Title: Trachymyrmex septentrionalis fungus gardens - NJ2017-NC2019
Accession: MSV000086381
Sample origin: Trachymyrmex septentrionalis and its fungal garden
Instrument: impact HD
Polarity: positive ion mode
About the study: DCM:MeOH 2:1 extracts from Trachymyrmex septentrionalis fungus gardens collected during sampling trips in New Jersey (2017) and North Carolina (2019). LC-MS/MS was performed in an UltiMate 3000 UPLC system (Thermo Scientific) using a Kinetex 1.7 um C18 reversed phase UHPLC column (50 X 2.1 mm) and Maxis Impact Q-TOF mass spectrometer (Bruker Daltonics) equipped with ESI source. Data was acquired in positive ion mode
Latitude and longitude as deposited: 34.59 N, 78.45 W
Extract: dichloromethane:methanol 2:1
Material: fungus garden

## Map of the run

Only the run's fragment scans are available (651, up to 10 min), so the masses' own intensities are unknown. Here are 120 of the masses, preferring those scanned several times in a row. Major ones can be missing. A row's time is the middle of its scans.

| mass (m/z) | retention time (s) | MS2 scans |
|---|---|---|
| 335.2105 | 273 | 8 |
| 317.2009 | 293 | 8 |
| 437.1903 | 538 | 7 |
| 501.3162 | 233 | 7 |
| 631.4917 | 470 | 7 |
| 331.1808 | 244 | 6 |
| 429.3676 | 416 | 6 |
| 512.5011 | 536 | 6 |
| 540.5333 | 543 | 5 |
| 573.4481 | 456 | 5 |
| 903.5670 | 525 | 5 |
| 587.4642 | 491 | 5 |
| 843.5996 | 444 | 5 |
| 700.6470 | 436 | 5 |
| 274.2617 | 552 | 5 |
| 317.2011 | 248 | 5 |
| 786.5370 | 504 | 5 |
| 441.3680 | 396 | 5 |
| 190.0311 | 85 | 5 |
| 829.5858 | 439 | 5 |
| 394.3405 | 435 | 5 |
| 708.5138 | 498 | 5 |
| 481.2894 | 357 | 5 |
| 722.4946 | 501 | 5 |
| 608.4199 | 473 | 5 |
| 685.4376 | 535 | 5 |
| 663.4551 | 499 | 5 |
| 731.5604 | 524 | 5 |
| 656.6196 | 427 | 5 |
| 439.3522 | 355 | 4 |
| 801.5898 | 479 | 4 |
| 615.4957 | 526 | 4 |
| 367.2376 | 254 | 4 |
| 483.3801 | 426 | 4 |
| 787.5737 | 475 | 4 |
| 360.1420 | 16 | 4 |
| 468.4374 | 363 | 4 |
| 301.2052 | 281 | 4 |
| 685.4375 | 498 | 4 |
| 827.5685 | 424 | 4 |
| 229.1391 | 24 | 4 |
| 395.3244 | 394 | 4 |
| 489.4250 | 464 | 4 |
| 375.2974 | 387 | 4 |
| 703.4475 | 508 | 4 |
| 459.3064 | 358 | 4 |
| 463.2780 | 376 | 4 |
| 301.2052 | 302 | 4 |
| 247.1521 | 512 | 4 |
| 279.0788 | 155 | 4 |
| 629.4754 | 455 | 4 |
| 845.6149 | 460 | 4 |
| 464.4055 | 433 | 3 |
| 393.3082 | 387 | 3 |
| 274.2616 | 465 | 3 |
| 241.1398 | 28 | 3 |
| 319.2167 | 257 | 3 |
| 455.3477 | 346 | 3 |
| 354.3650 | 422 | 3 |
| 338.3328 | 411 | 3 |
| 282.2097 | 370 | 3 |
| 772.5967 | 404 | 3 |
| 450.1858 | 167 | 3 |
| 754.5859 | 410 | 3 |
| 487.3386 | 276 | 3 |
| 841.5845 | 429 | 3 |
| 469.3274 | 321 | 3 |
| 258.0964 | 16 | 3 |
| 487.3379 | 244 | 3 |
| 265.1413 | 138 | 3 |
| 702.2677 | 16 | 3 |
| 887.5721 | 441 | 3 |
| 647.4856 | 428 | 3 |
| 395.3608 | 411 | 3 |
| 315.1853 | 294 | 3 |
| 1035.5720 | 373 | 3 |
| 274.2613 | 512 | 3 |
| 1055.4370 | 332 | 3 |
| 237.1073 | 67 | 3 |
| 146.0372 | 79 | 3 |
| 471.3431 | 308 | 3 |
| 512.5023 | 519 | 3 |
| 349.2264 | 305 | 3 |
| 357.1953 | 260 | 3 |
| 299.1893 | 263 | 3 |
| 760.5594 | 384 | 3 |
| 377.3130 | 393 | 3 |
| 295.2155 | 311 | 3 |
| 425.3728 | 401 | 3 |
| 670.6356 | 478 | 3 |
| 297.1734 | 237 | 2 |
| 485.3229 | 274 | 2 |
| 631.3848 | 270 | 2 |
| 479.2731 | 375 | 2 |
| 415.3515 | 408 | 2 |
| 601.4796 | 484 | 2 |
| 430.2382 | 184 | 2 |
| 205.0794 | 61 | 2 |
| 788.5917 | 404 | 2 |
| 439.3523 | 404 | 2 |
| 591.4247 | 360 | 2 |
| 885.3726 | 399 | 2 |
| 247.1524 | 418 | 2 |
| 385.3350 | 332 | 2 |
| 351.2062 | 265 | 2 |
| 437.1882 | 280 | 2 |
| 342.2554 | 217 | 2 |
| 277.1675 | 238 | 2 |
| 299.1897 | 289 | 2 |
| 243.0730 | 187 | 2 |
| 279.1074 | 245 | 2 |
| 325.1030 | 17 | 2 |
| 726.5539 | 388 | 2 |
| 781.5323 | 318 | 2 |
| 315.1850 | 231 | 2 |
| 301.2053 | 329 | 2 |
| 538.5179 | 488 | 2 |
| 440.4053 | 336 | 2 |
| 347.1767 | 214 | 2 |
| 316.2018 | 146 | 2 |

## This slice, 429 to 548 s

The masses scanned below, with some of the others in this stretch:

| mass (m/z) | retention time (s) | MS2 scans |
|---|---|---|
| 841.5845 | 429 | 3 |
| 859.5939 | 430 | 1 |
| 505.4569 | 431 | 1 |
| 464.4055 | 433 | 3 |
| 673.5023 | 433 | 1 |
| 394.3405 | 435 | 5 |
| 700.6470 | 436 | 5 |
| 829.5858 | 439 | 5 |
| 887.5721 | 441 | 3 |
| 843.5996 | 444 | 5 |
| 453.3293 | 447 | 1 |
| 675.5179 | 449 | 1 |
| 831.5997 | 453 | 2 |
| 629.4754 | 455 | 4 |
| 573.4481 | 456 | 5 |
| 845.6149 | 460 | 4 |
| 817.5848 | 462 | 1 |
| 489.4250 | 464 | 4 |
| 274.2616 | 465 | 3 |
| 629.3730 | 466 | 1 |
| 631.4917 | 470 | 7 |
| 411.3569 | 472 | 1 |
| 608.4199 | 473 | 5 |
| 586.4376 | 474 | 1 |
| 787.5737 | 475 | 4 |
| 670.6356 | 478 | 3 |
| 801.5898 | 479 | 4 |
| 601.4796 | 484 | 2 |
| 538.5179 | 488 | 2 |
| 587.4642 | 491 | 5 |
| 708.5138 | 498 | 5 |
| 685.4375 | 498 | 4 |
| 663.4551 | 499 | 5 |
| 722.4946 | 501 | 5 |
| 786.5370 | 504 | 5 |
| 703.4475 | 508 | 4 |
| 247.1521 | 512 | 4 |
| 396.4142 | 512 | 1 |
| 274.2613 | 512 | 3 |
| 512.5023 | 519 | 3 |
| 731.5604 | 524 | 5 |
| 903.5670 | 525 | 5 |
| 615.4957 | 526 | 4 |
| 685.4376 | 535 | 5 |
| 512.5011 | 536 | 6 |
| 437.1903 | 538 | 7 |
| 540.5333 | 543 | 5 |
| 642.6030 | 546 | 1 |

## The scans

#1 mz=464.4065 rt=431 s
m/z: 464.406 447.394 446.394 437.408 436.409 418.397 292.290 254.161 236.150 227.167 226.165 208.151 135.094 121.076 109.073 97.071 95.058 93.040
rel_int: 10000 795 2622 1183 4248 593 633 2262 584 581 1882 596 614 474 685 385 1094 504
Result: Neutral losses: H2O to 446.394. Low-mass fragments fit 121.076 C7H9N2+. Formula: undetermined. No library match.

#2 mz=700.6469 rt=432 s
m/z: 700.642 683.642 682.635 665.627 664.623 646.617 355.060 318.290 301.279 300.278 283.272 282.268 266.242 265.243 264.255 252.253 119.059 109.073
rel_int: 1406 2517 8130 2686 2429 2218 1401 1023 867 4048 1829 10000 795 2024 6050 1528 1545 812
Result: Best ion formula, uncertain: C42H86NO6+. A better scan would help confirm this.

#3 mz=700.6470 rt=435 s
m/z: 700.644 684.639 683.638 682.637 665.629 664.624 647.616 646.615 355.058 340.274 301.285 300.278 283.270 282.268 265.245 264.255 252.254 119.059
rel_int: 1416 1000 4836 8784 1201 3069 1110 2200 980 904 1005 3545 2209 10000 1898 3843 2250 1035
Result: Best ion formula, uncertain: C42H86NO6+. A better scan would help confirm this.

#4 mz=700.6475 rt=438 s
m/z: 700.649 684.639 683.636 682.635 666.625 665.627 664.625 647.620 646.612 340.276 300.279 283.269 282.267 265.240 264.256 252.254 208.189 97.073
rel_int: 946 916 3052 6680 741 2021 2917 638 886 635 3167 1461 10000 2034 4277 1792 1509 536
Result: Best ion formula, uncertain: C42H86NO6+. A better scan would help confirm this.

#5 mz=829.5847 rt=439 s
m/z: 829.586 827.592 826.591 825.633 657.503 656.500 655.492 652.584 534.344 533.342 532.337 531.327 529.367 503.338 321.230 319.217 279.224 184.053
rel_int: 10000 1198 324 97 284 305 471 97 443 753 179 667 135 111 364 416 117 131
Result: Formula: undetermined. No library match.

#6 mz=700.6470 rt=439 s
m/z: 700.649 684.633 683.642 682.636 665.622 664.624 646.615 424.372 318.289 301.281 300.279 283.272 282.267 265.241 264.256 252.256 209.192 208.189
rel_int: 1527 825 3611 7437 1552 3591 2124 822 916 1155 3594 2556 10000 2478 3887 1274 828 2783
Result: Best ion formula, uncertain: C42H86NO6+. A better scan would help confirm this.

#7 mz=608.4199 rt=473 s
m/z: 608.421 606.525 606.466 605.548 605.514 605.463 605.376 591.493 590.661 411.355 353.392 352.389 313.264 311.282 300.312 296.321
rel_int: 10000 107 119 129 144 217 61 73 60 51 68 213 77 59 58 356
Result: Best ion formula, uncertain: C36H60NNaO3P+. Another ion of the same compound would help confirm this.

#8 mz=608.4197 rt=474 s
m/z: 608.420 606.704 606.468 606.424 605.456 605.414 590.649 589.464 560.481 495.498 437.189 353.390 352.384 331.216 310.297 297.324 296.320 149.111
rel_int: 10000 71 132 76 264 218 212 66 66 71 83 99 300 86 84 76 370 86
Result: Best ion formula, uncertain: C36H60NNaO3P+. Another ion of the same compound would help confirm this.

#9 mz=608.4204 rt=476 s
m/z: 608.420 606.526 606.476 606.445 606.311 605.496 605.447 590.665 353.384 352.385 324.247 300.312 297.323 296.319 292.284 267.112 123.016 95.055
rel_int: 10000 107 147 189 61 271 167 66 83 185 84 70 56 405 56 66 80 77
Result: Best ion formula, uncertain: C36H60NNaO3P+. Another ion of the same compound would help confirm this.

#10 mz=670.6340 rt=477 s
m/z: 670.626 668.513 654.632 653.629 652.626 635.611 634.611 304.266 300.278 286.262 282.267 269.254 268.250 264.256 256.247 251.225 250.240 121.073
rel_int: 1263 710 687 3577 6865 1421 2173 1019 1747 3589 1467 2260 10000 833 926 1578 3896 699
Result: Best ion formula, uncertain: C41H84NO5+. Some main peaks are unassigned, so the spectrum may be mixed.

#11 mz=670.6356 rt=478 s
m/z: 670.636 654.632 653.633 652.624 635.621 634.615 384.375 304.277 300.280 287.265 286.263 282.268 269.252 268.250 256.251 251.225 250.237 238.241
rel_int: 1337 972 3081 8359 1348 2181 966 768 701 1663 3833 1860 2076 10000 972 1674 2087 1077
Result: Best ion formula, uncertain: C41H84NO5+.

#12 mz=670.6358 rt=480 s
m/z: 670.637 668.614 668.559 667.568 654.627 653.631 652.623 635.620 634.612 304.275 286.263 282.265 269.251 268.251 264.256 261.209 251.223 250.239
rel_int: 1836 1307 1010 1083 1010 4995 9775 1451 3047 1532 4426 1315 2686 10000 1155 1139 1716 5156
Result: Best ion formula, uncertain: C41H84NO5+.

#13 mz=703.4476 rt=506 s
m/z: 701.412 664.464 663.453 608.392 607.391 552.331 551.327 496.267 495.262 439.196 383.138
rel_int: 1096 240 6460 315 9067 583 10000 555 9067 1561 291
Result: Best ion formula, uncertain: C42H65NaO5P+.
Peak formulas, by exact mass: 551.327 C32H49NaO4P+ loss of C10H16O; 607.391 C38H56O4P+ loss of C4H9NaO

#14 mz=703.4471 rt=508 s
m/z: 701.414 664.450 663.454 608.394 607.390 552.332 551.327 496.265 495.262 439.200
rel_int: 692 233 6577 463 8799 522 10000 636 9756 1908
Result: Best ion formula, uncertain: C42H65NaO5P+.
Peak formulas, by exact mass: 439.200 C24H33NaO4P+; 495.262 C28H41NaO4P+; 663.454 C42H64O4P+ loss of HNaO

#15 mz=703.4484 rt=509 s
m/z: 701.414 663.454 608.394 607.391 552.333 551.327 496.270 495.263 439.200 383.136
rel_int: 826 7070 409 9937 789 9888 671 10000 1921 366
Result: Best ion formula, uncertain: C42H65NaO5P+.
Peak formulas, by exact mass: 439.200 C24H33NaO4P+; 495.263 C28H41NaO4P+; 607.391 C38H56O4P+ loss of C4H9NaO; 663.454 C42H64O4P+ loss of HNaO

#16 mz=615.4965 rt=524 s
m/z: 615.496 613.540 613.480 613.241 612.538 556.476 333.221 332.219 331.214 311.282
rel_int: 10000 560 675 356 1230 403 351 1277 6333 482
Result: Candidate ion formulas, none certain: C34H67N2O7+, score 0.10. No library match.

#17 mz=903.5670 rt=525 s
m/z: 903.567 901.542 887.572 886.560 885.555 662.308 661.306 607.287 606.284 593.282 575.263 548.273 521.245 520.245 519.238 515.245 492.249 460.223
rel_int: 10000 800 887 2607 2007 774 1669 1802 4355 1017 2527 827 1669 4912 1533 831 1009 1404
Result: Best ion formula, uncertain: C55H75N4O7+. A better scan would help confirm this.
Peak formulas, by exact mass: 460.223 C27H30N3O4+; 492.249 C28H34N3O5+; 515.245 C33H31N4O2+; 520.245 C29H34N3O6+; 521.245 C33H33N2O4+; 575.263 C32H37N3O7+•; 606.284 C38H40NO6+; 885.555 C55H73N4O6+ loss of H2O; 886.560 C55H74N4O6+•; 903.567 C55H75N4O7+ precursor

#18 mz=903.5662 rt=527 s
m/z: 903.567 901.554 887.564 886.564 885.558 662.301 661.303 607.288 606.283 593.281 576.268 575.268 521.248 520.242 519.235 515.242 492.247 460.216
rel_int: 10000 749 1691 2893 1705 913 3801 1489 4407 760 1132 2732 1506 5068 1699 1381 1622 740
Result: Best ion formula, uncertain: C55H75N4O7+. A better scan would help confirm this.

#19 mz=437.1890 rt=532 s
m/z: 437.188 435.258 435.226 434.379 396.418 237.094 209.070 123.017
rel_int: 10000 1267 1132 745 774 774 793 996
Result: Best ion formula, uncertain: C25H29N2O3S+. A better scan would help confirm this.

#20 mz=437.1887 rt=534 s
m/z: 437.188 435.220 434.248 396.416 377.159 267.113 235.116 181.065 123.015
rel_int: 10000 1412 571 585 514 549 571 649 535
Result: Best ion formula, uncertain: C25H29N2O3S+. A better scan would help confirm this.

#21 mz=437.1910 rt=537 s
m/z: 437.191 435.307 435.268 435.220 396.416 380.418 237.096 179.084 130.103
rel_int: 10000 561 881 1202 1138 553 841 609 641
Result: Best ion formula, uncertain: C25H29N2O3S+. A better scan would help confirm this.

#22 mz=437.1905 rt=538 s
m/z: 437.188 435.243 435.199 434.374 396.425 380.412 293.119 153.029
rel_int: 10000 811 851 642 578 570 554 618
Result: Best ion formula, uncertain: C25H29N2O3S+. A better scan would help confirm this.

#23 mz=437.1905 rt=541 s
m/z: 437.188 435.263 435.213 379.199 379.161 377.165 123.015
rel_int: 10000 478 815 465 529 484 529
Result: Best ion formula, uncertain: C25H29N2O3S+. A better scan would help confirm this.

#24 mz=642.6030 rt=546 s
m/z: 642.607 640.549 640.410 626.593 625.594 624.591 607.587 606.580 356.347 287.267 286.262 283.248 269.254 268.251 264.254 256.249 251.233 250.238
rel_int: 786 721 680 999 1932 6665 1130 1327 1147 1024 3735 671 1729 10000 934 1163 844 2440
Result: Neutral losses: H2O to 624.591, 2 H2O to 606.580. Formula: undetermined. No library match.

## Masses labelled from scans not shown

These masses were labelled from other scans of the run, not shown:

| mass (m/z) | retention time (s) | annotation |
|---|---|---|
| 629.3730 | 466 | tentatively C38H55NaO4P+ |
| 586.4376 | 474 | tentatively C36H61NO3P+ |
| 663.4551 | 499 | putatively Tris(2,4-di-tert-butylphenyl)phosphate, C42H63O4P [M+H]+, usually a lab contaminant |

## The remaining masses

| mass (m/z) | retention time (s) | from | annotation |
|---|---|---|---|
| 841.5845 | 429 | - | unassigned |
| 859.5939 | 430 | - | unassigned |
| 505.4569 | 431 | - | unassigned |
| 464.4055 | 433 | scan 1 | unassigned |
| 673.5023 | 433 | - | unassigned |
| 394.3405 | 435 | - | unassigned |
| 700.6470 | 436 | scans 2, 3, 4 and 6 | tentatively C42H86NO6+ |
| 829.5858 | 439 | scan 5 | unassigned |
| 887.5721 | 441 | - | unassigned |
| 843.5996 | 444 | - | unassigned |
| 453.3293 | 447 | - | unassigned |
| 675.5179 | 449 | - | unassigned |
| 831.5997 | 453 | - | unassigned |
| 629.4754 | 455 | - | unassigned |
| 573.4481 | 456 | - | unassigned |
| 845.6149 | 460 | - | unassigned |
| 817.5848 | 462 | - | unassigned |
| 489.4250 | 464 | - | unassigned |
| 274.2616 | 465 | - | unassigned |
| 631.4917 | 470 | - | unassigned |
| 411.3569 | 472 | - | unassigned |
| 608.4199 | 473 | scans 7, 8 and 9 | tentatively C36H60NNaO3P+ |
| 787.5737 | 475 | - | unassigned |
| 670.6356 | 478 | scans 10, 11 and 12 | tentatively C41H84NO5+ (the spectrum may be mixed) |
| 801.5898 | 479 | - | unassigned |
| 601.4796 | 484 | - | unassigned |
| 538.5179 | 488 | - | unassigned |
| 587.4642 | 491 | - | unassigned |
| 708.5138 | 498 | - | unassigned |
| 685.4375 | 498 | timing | probably [M+Na]+ of the molecule that gives 663.4551 (putatively Tris(2,4-di-tert-butylphenyl)phosphate), usually a lab contaminant |
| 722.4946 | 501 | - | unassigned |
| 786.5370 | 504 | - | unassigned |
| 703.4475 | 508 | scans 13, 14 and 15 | tentatively C42H65NaO5P+ |
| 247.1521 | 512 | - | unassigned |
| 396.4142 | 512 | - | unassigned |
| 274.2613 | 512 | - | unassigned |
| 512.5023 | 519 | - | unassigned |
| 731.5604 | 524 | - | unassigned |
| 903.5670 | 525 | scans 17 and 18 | tentatively C55H75N4O7+ |
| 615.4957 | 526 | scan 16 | unassigned |
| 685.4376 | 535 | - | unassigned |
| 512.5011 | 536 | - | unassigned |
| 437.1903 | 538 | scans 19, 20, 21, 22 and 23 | tentatively C25H29N2O3S+ |
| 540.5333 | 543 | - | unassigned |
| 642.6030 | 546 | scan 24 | unassigned |

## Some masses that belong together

- At 499 s, 2 masses probably come from one molecule, putatively Tris(2,4-di-tert-butylphenyl)phosphate (C42H63O4P), usually a lab contaminant: 663.4551 [M+H]+ and 685.4375 [M+Na]+.